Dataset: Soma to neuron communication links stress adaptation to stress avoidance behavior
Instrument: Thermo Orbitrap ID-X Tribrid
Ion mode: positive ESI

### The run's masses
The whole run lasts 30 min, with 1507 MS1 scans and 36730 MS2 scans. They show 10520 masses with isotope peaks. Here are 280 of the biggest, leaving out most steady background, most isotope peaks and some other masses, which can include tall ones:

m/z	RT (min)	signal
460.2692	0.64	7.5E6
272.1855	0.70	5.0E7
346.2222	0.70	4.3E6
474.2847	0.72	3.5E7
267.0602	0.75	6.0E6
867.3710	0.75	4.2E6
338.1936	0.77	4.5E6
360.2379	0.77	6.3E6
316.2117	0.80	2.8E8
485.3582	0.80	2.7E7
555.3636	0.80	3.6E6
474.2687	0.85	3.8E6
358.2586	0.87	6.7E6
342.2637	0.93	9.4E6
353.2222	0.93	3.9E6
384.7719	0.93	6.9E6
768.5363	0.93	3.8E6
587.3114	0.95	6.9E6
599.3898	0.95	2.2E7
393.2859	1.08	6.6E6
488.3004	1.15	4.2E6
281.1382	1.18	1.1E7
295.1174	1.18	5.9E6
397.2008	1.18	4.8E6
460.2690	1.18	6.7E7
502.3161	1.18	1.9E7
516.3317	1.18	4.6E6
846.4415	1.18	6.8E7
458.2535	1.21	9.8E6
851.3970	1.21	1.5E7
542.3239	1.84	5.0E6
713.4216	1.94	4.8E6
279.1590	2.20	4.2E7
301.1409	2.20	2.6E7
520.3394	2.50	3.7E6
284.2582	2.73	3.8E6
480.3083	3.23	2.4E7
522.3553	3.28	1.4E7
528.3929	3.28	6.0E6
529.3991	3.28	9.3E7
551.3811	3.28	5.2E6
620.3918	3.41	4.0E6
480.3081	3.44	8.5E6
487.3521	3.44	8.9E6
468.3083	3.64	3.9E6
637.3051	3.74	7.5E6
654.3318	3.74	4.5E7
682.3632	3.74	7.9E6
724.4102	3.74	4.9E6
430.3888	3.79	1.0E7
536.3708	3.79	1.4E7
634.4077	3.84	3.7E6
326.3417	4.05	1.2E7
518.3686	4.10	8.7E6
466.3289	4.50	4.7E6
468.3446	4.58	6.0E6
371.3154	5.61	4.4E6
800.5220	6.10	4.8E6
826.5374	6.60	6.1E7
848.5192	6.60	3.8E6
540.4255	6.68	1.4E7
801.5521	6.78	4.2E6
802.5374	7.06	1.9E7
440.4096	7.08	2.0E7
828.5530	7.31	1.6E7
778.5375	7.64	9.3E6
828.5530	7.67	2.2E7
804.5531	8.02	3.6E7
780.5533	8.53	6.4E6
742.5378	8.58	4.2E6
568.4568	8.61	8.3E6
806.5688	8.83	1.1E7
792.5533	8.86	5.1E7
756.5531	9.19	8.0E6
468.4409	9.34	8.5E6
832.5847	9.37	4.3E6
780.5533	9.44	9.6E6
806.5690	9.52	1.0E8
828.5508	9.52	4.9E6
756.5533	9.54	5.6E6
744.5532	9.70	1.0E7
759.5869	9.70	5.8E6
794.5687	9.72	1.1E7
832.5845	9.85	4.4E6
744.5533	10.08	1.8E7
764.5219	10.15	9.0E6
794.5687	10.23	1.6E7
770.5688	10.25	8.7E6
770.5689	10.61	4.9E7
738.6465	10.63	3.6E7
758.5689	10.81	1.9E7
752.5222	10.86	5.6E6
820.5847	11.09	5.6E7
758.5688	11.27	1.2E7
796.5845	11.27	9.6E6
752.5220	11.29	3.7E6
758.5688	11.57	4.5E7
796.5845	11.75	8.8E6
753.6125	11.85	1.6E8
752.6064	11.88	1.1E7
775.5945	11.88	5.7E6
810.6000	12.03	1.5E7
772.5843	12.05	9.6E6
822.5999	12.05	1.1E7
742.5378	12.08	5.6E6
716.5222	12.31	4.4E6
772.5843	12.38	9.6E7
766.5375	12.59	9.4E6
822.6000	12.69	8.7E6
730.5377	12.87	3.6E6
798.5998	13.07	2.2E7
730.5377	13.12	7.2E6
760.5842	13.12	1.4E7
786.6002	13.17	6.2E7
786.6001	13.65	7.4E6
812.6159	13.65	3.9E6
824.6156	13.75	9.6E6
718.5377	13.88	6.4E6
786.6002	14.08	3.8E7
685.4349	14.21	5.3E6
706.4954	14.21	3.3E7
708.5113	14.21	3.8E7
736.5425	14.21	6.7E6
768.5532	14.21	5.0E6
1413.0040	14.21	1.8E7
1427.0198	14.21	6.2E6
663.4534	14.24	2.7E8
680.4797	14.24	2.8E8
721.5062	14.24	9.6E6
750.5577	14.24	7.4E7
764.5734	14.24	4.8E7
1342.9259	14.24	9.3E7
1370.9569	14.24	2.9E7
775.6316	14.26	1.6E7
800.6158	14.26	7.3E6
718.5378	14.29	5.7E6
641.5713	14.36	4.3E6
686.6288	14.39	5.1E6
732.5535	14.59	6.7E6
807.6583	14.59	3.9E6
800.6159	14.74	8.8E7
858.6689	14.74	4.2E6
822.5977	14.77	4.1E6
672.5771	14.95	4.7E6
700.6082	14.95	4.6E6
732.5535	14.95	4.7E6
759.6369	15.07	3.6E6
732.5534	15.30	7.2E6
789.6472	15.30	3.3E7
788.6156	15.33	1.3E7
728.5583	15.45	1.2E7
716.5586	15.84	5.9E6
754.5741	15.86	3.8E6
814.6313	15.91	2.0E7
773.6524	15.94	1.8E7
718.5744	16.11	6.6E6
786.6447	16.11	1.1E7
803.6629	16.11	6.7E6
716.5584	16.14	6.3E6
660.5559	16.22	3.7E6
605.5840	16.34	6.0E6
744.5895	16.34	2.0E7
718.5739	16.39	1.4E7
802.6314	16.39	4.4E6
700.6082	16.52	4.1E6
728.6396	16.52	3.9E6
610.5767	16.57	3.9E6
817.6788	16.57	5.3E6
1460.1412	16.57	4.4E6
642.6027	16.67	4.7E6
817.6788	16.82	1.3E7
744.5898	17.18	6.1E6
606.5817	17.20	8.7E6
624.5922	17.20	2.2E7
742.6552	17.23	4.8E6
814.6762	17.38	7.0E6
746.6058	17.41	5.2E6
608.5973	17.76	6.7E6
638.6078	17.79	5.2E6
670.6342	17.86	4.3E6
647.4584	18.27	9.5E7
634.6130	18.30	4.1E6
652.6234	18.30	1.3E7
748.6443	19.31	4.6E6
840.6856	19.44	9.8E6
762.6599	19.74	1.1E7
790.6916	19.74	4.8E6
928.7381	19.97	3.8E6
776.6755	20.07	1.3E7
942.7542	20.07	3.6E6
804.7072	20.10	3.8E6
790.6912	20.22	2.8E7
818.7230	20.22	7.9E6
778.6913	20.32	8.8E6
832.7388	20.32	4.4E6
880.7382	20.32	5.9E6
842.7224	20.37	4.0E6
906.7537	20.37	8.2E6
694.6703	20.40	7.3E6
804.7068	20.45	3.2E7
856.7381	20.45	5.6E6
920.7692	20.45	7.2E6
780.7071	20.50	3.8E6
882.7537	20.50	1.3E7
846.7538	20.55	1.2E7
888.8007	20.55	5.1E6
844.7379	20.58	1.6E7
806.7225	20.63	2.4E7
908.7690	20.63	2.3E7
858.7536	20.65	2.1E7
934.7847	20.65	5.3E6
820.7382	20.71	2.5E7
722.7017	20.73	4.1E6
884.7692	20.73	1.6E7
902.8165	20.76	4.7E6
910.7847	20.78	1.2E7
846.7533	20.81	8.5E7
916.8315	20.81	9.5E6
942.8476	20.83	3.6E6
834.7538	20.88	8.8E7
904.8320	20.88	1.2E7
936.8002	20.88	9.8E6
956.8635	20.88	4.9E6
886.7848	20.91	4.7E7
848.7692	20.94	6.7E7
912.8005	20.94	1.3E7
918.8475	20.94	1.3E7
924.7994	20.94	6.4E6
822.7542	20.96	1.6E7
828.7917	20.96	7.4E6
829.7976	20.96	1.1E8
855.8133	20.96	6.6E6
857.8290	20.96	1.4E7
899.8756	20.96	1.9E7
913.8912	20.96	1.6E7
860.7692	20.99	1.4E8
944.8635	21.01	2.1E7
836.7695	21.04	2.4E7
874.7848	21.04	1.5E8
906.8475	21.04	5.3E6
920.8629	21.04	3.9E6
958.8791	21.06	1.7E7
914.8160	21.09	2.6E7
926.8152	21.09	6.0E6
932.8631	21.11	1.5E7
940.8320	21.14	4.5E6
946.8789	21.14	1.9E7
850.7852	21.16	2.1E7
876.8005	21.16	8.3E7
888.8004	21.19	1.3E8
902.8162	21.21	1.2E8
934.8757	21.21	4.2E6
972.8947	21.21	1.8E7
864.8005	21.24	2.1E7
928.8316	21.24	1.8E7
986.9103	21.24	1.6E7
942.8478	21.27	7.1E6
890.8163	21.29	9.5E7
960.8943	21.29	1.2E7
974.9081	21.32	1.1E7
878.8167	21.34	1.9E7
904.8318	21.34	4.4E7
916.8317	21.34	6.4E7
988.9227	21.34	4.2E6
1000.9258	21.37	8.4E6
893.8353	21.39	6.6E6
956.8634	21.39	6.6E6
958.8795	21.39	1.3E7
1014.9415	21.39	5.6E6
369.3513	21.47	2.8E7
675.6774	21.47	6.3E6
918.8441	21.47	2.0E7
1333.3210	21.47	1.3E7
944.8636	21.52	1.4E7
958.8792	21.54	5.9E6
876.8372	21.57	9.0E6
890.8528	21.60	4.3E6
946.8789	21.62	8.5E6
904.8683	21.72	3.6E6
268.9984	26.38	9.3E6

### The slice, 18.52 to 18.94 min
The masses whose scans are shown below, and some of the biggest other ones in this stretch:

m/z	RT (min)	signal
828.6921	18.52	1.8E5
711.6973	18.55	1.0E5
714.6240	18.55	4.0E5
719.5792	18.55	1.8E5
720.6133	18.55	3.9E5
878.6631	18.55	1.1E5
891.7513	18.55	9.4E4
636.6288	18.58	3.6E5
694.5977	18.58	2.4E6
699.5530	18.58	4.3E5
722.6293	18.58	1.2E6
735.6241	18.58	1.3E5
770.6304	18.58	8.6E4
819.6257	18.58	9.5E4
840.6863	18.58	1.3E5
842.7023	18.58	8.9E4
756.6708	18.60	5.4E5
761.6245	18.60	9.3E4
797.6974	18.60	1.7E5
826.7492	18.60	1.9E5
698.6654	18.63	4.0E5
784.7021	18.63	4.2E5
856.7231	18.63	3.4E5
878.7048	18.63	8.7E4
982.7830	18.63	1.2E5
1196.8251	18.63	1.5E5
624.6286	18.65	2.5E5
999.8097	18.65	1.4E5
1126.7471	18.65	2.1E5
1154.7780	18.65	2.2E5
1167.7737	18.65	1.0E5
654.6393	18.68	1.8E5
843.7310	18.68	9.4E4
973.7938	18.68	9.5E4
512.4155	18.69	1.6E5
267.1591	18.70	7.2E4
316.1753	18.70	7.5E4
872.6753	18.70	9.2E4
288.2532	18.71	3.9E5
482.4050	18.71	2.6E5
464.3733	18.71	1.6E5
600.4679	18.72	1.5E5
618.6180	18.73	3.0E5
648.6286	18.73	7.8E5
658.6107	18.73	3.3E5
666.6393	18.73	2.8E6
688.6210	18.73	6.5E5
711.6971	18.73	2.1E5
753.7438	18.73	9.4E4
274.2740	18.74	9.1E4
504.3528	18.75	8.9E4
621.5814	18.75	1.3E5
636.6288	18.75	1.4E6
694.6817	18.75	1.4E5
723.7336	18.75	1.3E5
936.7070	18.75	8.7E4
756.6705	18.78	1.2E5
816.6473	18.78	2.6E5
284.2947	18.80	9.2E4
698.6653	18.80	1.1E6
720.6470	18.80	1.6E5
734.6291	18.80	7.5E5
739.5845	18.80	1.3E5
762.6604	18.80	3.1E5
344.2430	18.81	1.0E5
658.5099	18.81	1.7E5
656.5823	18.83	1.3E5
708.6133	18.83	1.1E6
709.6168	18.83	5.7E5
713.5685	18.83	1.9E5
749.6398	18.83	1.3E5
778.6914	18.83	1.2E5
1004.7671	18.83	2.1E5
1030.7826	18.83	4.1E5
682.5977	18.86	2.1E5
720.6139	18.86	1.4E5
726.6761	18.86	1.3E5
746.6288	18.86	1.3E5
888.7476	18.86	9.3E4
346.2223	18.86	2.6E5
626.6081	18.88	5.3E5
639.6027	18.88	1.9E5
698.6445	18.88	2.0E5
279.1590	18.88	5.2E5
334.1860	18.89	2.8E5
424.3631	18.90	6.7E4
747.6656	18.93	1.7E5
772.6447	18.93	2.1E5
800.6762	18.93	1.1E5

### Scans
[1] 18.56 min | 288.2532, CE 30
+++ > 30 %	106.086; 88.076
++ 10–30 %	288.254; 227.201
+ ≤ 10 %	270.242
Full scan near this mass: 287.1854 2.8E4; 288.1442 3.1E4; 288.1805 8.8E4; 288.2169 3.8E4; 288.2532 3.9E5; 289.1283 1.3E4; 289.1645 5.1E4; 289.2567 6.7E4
[M+H]+ of C16H33NO3: Lauryl diethanolamide, CCCCCCCCCCCC(=O)N(CCO)CCO, or an isomer much like it.
Chance of each structure for C16H33NO3 [M+H]+: Lauryl diethanolamide, CCCCCCCCCCCC(=O)N(CCO)CCO (16%); not listed (84%)
Peaks: 288.254 C16H34NO3+ (precursor); 270.242 C16H32NO2+; 106.086 C4H12NO2+; 88.076 C4H10NO+

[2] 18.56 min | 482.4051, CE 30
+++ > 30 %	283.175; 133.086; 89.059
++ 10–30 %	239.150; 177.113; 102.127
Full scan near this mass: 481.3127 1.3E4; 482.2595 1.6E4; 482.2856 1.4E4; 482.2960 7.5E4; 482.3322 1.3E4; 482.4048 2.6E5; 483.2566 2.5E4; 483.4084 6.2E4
C25H56NO7+; most likely C25H52O7 as [M+NH4]+. No structure assigned.
Chance of each structure for C25H52O7 [M+NH4]+: CCCCCCCCCCCCCOCCOCCOCCOCCOCCOCCO (28%); CCCCCCCCCCCC(C)OCCOCCOCCOCCOCCOCCO (in silico) (6%); not listed (66%)
Peaks: 283.175 C12H27O7+

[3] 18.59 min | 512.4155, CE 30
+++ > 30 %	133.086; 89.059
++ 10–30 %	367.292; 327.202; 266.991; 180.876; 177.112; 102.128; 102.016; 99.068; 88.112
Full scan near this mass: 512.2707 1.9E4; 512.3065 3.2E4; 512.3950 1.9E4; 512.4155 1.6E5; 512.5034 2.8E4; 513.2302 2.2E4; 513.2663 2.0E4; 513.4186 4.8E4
The ion is C26H58NO8+. Likely class: Organooxygen compounds.
Peaks: 177.112 C8H17O4+; 133.086 C6H13O3+; 89.059 C4H9O2+

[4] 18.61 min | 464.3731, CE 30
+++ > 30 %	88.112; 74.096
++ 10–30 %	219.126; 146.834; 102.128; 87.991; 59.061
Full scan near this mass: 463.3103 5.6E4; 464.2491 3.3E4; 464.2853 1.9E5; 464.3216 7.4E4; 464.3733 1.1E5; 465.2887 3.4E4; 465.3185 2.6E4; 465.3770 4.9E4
The ion is C28H50NO4+.
Peaks: 102.128 C6H16N+; 88.112 C5H14N+; 74.096 C4H12N+

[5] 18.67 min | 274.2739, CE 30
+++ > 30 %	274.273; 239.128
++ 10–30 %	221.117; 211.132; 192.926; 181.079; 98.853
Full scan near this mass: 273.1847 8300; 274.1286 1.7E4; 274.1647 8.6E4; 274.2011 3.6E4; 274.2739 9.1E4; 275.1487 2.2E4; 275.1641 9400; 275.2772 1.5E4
Tentative composition C16H36NO2+. Much of the strong signal is not assigned to this ion. The spectrum may be mixed.

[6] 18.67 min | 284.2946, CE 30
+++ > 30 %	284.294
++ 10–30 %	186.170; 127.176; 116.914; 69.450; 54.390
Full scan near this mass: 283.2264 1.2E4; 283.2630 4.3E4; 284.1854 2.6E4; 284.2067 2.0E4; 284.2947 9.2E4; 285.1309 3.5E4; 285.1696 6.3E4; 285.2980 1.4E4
Tentative composition C18H38NO+. A better scan would help confirm this. Much of the strong signal is not assigned to this ion.

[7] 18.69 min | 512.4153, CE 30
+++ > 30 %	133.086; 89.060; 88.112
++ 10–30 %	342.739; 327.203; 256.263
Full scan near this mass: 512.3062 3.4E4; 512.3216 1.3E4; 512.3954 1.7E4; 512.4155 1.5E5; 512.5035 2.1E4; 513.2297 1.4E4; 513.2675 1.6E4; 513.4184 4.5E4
The ion is C26H58NO8+. Likely class: Organooxygen compounds.
Peaks: 256.263 C16H34NO+; 133.086 C6H13O3+; 89.060 C4H9O2+

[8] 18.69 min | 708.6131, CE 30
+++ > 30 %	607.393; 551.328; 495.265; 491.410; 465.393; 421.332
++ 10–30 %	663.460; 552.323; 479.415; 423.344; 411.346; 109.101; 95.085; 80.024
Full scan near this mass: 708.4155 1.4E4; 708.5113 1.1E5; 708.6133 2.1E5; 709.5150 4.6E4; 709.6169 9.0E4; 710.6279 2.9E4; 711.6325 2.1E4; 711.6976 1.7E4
Lipid: TG 40:2 (C43H78O6, [M+NH4]+).
Peaks: 491.410 C31H55O4+; 465.393 C29H53O4+; 421.332 C26H45O4+; 411.346 C25H47O4+; 109.101 C8H13+; 95.085 C7H11+

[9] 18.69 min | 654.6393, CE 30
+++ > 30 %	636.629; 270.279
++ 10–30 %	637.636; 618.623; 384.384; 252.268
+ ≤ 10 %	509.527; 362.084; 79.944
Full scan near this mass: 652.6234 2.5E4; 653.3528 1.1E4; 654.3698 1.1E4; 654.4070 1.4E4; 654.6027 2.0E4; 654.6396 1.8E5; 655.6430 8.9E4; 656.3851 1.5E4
C41H84NO4+; most likely C41H83NO4 as [M+H]+. No structure assigned.
Peaks: 636.629 C41H82NO3+; 509.527 C34H69O2+; 384.384 C24H50NO2+; 270.279 C17H36NO+; 252.268 C17H34N+

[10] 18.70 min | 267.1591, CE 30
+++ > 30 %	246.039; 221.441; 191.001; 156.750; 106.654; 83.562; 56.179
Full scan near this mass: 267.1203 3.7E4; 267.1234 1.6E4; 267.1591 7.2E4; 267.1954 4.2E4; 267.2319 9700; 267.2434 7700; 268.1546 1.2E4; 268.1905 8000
Tentative composition C15H23O4+. A better scan would help confirm this. Much of the strong signal is not assigned to this ion. The spectrum may be mixed.

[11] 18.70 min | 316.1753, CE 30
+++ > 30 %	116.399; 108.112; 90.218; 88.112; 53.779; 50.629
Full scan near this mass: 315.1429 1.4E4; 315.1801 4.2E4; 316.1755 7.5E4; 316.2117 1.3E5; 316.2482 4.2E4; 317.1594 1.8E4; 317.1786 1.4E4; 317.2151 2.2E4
Tentative composition C15H26NO6+. Another ion of the same compound would help confirm this. Much of the strong signal is not assigned to this ion. The spectrum may be mixed.

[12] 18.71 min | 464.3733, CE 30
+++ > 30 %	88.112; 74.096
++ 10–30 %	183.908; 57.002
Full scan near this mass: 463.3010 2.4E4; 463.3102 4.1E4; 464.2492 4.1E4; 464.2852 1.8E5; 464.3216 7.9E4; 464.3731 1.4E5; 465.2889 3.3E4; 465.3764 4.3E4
The ion is C28H50NO4+.
Peaks: 88.112 C5H14N+; 74.096 C4H12N+

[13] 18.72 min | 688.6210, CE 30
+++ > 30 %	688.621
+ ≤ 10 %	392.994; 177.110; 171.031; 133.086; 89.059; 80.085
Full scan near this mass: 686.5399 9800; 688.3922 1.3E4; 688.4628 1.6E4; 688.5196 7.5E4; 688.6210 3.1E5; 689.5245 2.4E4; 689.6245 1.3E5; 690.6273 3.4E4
A weak lead: Cer 42:1;O3, C42H83NO4, [M+Na]+.

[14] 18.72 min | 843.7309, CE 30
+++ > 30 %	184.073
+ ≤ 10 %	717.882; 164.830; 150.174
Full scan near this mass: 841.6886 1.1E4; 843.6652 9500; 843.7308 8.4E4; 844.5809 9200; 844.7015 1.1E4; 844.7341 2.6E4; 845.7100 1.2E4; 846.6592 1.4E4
Probably SM 44:1;O2, C49H99N2O6P, as [M+H]+.
Peaks: 184.073 C5H15NO4P+

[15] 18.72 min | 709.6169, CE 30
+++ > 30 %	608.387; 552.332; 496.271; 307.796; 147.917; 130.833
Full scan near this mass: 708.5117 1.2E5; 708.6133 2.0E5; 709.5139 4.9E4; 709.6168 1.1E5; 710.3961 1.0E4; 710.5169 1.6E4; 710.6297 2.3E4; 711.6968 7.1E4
Tentative composition C43H82NO6+. What was isolated is the M+1 isotope of that ion.

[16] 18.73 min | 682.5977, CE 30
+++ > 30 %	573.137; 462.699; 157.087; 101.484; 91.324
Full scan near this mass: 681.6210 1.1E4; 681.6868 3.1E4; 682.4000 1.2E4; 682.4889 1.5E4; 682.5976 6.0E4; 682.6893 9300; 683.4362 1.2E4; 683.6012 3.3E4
Tentative composition C41H80NO6+. A better scan would help confirm this. Much of the strong signal is not assigned to this ion.

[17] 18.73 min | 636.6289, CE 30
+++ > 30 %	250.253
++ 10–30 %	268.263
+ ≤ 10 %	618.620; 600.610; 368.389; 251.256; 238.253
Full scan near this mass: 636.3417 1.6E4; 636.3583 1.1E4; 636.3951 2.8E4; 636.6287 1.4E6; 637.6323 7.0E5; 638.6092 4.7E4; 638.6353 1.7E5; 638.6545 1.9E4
The ion is C41H82NO3+.
Peaks: 268.263 C17H34NO+; 250.253 C17H32N+; 238.253 C16H32N+

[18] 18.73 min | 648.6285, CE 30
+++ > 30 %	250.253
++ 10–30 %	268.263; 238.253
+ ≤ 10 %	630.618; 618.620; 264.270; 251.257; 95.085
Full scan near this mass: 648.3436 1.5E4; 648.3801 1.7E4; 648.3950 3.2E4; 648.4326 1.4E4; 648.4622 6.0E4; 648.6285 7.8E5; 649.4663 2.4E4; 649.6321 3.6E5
C42H82NO3+; most likely C42H81NO3 as [M+H]+. No structure assigned.
Peaks: 630.618 C42H80NO2+; 268.263 C17H34NO+; 250.253 C17H32N+; 238.253 C16H32N+

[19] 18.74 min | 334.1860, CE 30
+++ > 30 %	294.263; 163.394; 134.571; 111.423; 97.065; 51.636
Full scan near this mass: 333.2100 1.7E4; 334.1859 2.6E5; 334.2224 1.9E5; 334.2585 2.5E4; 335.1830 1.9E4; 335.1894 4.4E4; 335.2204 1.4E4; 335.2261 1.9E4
The ion is C15H28NO7+. A better scan would help confirm this. Much of the strong signal is not assigned to this ion.

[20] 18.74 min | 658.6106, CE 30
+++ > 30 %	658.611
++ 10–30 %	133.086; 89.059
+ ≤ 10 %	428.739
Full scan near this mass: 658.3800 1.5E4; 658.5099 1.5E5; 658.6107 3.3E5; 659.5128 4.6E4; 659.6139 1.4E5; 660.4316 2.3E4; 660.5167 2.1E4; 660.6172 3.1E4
Comes out with scan 17, and the two masses fit one molecule, C41H81NO3, as [M+H]+ there and [M+Na]+ here. Lipid Cer 41:1;O2 (C41H81NO3, [M+Na]+); chains and positions are not fixed. Another ion of the same compound would help confirm this.

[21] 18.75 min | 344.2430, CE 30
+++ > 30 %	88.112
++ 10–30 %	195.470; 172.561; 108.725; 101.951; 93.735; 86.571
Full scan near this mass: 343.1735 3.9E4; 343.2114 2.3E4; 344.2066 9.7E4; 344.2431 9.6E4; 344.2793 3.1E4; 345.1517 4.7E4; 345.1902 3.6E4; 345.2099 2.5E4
Tentative composition C18H34NO5+. A better scan would help confirm this. Much of the strong signal is not assigned to this ion. The spectrum may be mixed.

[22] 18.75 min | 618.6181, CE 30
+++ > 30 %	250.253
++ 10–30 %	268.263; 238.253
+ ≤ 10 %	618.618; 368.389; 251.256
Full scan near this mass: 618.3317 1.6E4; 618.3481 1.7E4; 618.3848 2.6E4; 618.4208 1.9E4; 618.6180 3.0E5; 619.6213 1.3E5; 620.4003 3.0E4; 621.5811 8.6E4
Comes out with scan 17, and together they fit one molecule, C41H81NO3, as [M+H]+ there and [M+H-H2O]+ here. So this ion is probably C41H80NO2+.
Peaks: 618.618 C41H80NO2+ (precursor); 268.263 C17H34NO+; 250.253 C17H32N+; 238.253 C16H32N+

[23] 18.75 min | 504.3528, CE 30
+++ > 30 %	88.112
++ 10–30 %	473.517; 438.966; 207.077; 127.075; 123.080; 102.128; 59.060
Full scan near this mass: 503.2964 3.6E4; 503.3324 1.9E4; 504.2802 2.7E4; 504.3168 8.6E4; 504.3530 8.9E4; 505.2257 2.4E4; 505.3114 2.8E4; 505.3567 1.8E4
Fragments with one fitting formula: 127.075 C7H11O2+, 102.128 C6H16N+, 88.112 C5H14N+, 59.060 C2H7N2+. Formula: undetermined. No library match. The spectrum may be mixed.

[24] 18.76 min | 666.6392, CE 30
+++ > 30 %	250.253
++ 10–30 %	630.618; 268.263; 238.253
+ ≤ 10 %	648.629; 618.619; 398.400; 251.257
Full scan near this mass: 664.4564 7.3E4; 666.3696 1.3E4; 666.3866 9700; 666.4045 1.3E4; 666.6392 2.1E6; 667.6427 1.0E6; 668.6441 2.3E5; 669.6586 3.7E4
Elutes with scan 13, and the two masses fit one molecule, C42H83NO4, as [M+Na]+ there and [M+H]+ here. Probably Cer 42:1;O3, C42H83NO4, as [M+H]+.
Peaks: 630.618 C42H80NO2+; 618.619 C41H80NO2+; 268.263 C17H34NO+; 250.253 C17H32N+; 238.253 C16H32N+

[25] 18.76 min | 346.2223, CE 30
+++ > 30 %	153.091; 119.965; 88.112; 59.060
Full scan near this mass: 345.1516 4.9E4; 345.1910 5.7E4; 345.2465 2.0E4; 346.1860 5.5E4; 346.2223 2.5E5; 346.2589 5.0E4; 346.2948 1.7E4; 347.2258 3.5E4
Tentative composition C17H32NO6+. A better scan would help confirm this.
Peaks: 153.091 C9H13O2+; 88.112 C5H14N+

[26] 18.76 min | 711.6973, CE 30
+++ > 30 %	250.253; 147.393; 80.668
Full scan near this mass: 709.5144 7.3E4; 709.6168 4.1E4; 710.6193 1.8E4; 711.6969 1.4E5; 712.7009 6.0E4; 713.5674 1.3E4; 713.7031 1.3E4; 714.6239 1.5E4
Tentative composition C44H91N2O4+. A better scan would help confirm this. Much of the strong signal is not assigned to this ion.

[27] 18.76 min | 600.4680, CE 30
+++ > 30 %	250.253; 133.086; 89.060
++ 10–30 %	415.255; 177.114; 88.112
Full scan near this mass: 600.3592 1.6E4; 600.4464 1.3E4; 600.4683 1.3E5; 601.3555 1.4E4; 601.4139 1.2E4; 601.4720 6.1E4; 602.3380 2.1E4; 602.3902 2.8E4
Tentative composition C30H66NO10+.
Peaks: 250.253 C17H32N+; 177.114 C11H15NO+•; 133.086 C6H13O3+; 89.060 C4H9O2+

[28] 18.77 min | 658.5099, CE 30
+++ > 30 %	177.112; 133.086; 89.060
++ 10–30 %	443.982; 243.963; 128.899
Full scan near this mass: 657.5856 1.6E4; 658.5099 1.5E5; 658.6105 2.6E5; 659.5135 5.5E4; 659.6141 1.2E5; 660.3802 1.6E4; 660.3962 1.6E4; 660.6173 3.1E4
C33H72NO11+; most likely C33H68O11 as [M+NH4]+. No structure assigned. The spectrum may be mixed.
Chance of each structure for C33H68O11 [M+NH4]+: C13-Alcohol-10-ethoxylate, CCCCCCCCCCCCCOCCOCCOCCOCCOCCOCCOCCOCCOCCOCCO (23%); CCCCCCCCCCCC(C)OCCOCCOCCOCCOCCOCCOCCOCCOCCOCCO (20%); CC(C)CCCCCCCCCCOCCOCCOCCOCCOCCOCCOCCOCCOCCOCCO (5%); not listed (52%)
Peaks: 177.112 C8H17O4+; 133.086 C6H13O3+; 89.060 C4H9O2+

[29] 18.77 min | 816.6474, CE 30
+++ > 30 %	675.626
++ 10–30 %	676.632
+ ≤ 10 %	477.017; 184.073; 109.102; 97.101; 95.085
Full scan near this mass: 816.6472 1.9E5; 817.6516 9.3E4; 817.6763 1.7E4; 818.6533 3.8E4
The ion is C46H91NO8P+.
Peaks: 675.626 C44H83O4+; 184.073 C5H15NO4P+; 109.102 C8H13+; 97.101 C7H13+; 95.085 C7H11+

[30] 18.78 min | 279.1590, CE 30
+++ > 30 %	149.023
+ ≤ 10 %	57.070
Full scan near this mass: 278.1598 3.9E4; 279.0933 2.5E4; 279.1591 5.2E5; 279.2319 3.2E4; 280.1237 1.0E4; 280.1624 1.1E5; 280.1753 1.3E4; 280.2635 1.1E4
Tentatively MEHP, CCCCC(CC)COC(=O)c1ccccc1C(=O)O (C16H22O4, [M+H]+).
Chance of each structure for C16H22O4 [M+H]+: MEHP, CCCCC(CC)COC(=O)c1ccccc1C(=O)O (65%); Octyl hydrogen phthalate, CCCCCCCCOC(=O)c1ccccc1C(=O)O (4%); not listed (31%)
Peaks: 149.023 C8H5O3+

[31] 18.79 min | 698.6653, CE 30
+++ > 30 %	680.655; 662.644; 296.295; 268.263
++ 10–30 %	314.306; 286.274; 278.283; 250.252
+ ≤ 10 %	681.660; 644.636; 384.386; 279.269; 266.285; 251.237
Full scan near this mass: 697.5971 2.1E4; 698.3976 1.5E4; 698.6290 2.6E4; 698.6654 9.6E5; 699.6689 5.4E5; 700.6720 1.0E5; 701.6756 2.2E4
C43H88NO5+; most likely C43H87NO5 as [M+H]+. No structure assigned.
Peaks: 680.655 C43H86NO4+; 662.644 C43H84NO3+; 296.295 C19H38NO+; 286.274 C17H36NO2+; 278.283 C19H36N+; 268.263 C17H34NO+; 251.237 C17H31O+; 250.252 C17H32N+

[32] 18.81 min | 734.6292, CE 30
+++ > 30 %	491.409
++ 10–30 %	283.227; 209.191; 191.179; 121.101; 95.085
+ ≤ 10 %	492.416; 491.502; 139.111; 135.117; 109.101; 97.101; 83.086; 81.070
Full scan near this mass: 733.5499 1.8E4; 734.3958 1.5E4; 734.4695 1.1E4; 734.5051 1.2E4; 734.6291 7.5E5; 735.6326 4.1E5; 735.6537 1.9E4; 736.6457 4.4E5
Lipid: TG 42:3 (C45H80O6, [M+NH4]+).
Peaks: 491.409 C31H55O4+; 191.179 C14H23+; 135.117 C10H15+; 121.101 C9H13+; 109.101 C8H13+; 95.085 C7H11+; 83.086 C6H11+; 81.070 C6H9+

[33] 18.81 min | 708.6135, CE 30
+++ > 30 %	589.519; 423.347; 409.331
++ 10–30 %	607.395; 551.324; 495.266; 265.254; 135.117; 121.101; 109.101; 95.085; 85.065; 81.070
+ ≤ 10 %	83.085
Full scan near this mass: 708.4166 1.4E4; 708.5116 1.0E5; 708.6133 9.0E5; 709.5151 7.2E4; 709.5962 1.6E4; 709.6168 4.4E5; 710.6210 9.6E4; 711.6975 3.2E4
Tentative composition C43H82NO6+.
Peaks: 589.519 C38H69O4+; 423.347 C26H47O4+; 409.331 C25H45O4+; 135.117 C10H15+; 121.101 C9H13+; 109.101 C8H13+; 95.085 C7H11+; 85.065 C5H9O+; 83.085 C6H11+; 81.070 C6H9+

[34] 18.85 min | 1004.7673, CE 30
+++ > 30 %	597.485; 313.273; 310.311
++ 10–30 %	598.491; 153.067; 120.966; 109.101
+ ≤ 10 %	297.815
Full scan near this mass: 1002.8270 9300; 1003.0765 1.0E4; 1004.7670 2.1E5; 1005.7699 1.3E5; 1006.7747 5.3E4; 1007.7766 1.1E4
The ion is C59H107NO9P+.
Peaks: 597.485 C32H70O7P+; 313.273 C19H37O3+; 153.067 C5H14O3P+; 109.101 C8H13+

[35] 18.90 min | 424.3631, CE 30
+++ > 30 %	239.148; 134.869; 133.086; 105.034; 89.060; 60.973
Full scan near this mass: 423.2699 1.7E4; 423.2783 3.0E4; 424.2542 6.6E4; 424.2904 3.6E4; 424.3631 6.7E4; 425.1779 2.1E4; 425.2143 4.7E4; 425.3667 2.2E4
Tentatively Laureth-5, CCCCCCCCCCCCOCCOCCOCCOCCOCCO or a related isomer (C22H46O6, [M+NH4]+). The spectrum may be mixed.
Peaks: 239.148 C10H23O6+; 105.034 C7H5O+

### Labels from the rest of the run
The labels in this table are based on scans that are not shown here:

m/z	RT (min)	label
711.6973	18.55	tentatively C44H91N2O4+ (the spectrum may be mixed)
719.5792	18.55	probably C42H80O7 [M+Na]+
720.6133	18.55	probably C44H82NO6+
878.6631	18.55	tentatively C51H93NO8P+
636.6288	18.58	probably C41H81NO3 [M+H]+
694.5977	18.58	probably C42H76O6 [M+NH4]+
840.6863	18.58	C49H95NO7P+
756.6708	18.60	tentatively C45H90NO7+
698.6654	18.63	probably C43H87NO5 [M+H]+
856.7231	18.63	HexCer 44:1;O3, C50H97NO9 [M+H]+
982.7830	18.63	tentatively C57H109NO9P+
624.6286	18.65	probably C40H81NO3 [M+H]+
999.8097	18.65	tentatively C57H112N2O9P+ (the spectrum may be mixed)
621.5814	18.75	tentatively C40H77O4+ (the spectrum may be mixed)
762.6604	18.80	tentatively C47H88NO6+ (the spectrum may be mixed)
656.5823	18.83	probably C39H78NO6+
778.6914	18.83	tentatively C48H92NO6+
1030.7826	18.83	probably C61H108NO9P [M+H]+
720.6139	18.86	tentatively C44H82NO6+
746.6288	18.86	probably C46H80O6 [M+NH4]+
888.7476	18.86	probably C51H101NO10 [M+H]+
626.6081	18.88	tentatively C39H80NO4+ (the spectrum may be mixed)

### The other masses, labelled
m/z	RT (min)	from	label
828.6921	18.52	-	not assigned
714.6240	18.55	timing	probably [M+NH4]+ of the molecule that gives 719.5792 (C42H80O7)
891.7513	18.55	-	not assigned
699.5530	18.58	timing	probably [M+Na]+ of the molecule that gives 694.5977 (C42H76O6)
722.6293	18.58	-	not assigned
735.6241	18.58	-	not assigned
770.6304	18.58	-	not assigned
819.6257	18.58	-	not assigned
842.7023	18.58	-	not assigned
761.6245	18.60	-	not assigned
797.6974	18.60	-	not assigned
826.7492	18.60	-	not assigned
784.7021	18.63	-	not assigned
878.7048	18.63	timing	probably [M+Na]+ of the molecule that gives 856.7231 (HexCer 44:1;O3)
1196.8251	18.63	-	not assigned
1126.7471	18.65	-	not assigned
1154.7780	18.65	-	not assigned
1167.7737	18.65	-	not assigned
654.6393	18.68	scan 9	probably C41H83NO4 [M+H]+
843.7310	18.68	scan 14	likely SM 44:1;O2, C49H99N2O6P [M+H]+
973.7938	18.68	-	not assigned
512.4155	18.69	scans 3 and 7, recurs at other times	C26H58NO8+ (perhaps background, or a peak's tail)
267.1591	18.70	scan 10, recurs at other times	tentatively C15H23O4+ (the spectrum may be mixed) (perhaps background, or a peak's tail)
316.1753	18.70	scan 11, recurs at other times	tentatively C15H26NO6+ (the spectrum may be mixed) (perhaps background, or a peak's tail)
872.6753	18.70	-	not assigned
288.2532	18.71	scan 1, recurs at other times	Lauryl diethanolamide or an isomer, C16H33NO3 [M+H]+, usually a lab contaminant (perhaps background, or a peak's tail)
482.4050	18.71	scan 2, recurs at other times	probably C25H52O7 [M+NH4]+ (perhaps background, or a peak's tail)
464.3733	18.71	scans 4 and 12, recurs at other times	C28H50NO4+ (perhaps background, or a peak's tail)
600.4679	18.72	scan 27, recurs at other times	tentatively C30H66NO10+ (perhaps background, or a peak's tail)
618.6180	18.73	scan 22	C41H80NO2+
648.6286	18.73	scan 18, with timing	probably [M+H-H2O]+ of the molecule that gives 666.6393 (likely Cer 42:1;O3)
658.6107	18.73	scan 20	likely Cer 41:1;O2, C41H81NO3 [M+Na]+
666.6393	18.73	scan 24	likely Cer 42:1;O3, C42H83NO4 [M+H]+
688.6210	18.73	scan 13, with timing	probably [M+Na]+ of the molecule that gives 666.6393 (likely Cer 42:1;O3)
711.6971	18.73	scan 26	tentatively C44H91N2O4+ (the spectrum may be mixed)
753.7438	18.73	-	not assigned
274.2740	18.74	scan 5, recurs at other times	tentatively C16H36NO2+ (the spectrum may be mixed) (perhaps background, or a peak's tail)
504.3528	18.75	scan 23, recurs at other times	not assigned (perhaps background, or a peak's tail)
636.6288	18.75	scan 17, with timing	probably [M+H]+ of the molecule that gives 658.6107 (likely Cer 41:1;O2)
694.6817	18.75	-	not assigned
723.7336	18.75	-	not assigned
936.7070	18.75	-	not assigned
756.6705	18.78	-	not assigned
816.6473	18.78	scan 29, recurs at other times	C46H91NO8P+ (perhaps background, or a peak's tail)
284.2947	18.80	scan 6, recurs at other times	tentatively C18H38NO+ (the spectrum may be mixed) (perhaps background, or a peak's tail)
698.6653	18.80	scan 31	probably C43H87NO5 [M+H]+
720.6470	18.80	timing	probably [M+Na]+ of the molecule that gives 698.6653 (C43H87NO5)
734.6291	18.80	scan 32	TG 42:3, C45H80O6 [M+NH4]+
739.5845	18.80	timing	probably [M+Na]+ of the molecule that gives 734.6291 (TG 42:3)
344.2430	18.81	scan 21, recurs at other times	tentatively C18H34NO5+ (the spectrum may be mixed) (perhaps background, or a peak's tail)
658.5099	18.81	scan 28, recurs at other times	probably C33H68O11 [M+NH4]+ (the spectrum may be mixed) (perhaps background, or a peak's tail)
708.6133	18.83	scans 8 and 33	TG 40:2, C43H78O6 [M+NH4]+
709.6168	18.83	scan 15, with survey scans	probably an isotope peak of 708.6133
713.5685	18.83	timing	probably [M+Na]+ of the molecule that gives 708.6133 (TG 40:2)
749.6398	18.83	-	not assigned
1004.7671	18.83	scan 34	C59H107NO9P+
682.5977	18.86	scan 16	tentatively C41H80NO6+ (the spectrum may be mixed)
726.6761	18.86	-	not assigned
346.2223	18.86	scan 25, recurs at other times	tentatively C17H32NO6+ (perhaps background, or a peak's tail)
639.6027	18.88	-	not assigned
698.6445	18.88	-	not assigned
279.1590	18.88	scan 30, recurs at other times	tentatively MEHP, C16H22O4 [M+H]+, usually a lab contaminant (perhaps background, or a peak's tail)
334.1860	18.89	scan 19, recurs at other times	probably C15H28NO7+ (the spectrum may be mixed) (perhaps background, or a peak's tail)
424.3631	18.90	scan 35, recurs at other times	tentatively Laureth-5 or an isomer, C22H46O6 [M+NH4]+ (the spectrum may be mixed), usually a lab contaminant (perhaps background, or a peak's tail)
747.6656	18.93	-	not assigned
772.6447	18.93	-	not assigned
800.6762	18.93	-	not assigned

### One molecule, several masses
- At 18.55 min, 2 masses probably come from one molecule, C42H80O7: 719.5792 [M+Na]+ and 714.6240 [M+NH4]+.
- At 18.58 min, 2 masses probably come from one molecule, C42H76O6: 694.5977 [M+NH4]+ and 699.5530 [M+Na]+.
- At 18.63 min, 2 masses probably come from one molecule, HexCer 44:1;O3 (C50H97NO9): 856.7231 [M+H]+ and 878.7048 [M+Na]+.
- At 18.73 min, 3 masses probably come from one molecule, likely Cer 42:1;O3 (C42H83NO4): 666.6393 [M+H]+, 688.6210 [M+Na]+ and 648.6286 [M+H-H2O]+.
- At 18.73 min, 2 masses probably come from one molecule, likely Cer 41:1;O2 (C41H81NO3): 658.6107 [M+Na]+ and 636.6288 [M+H]+.
- At 18.80 min, 2 masses probably come from one molecule, TG 42:3 (C45H80O6): 734.6291 [M+NH4]+ and 739.5845 [M+Na]+.
- At 18.80 min, 2 masses probably come from one molecule, C43H87NO5: 698.6653 [M+H]+ and 720.6470 [M+Na]+.
- At 18.83 min, 2 masses probably come from one molecule, TG 40:2 (C43H78O6): 708.6133 [M+NH4]+ and 713.5685 [M+Na]+.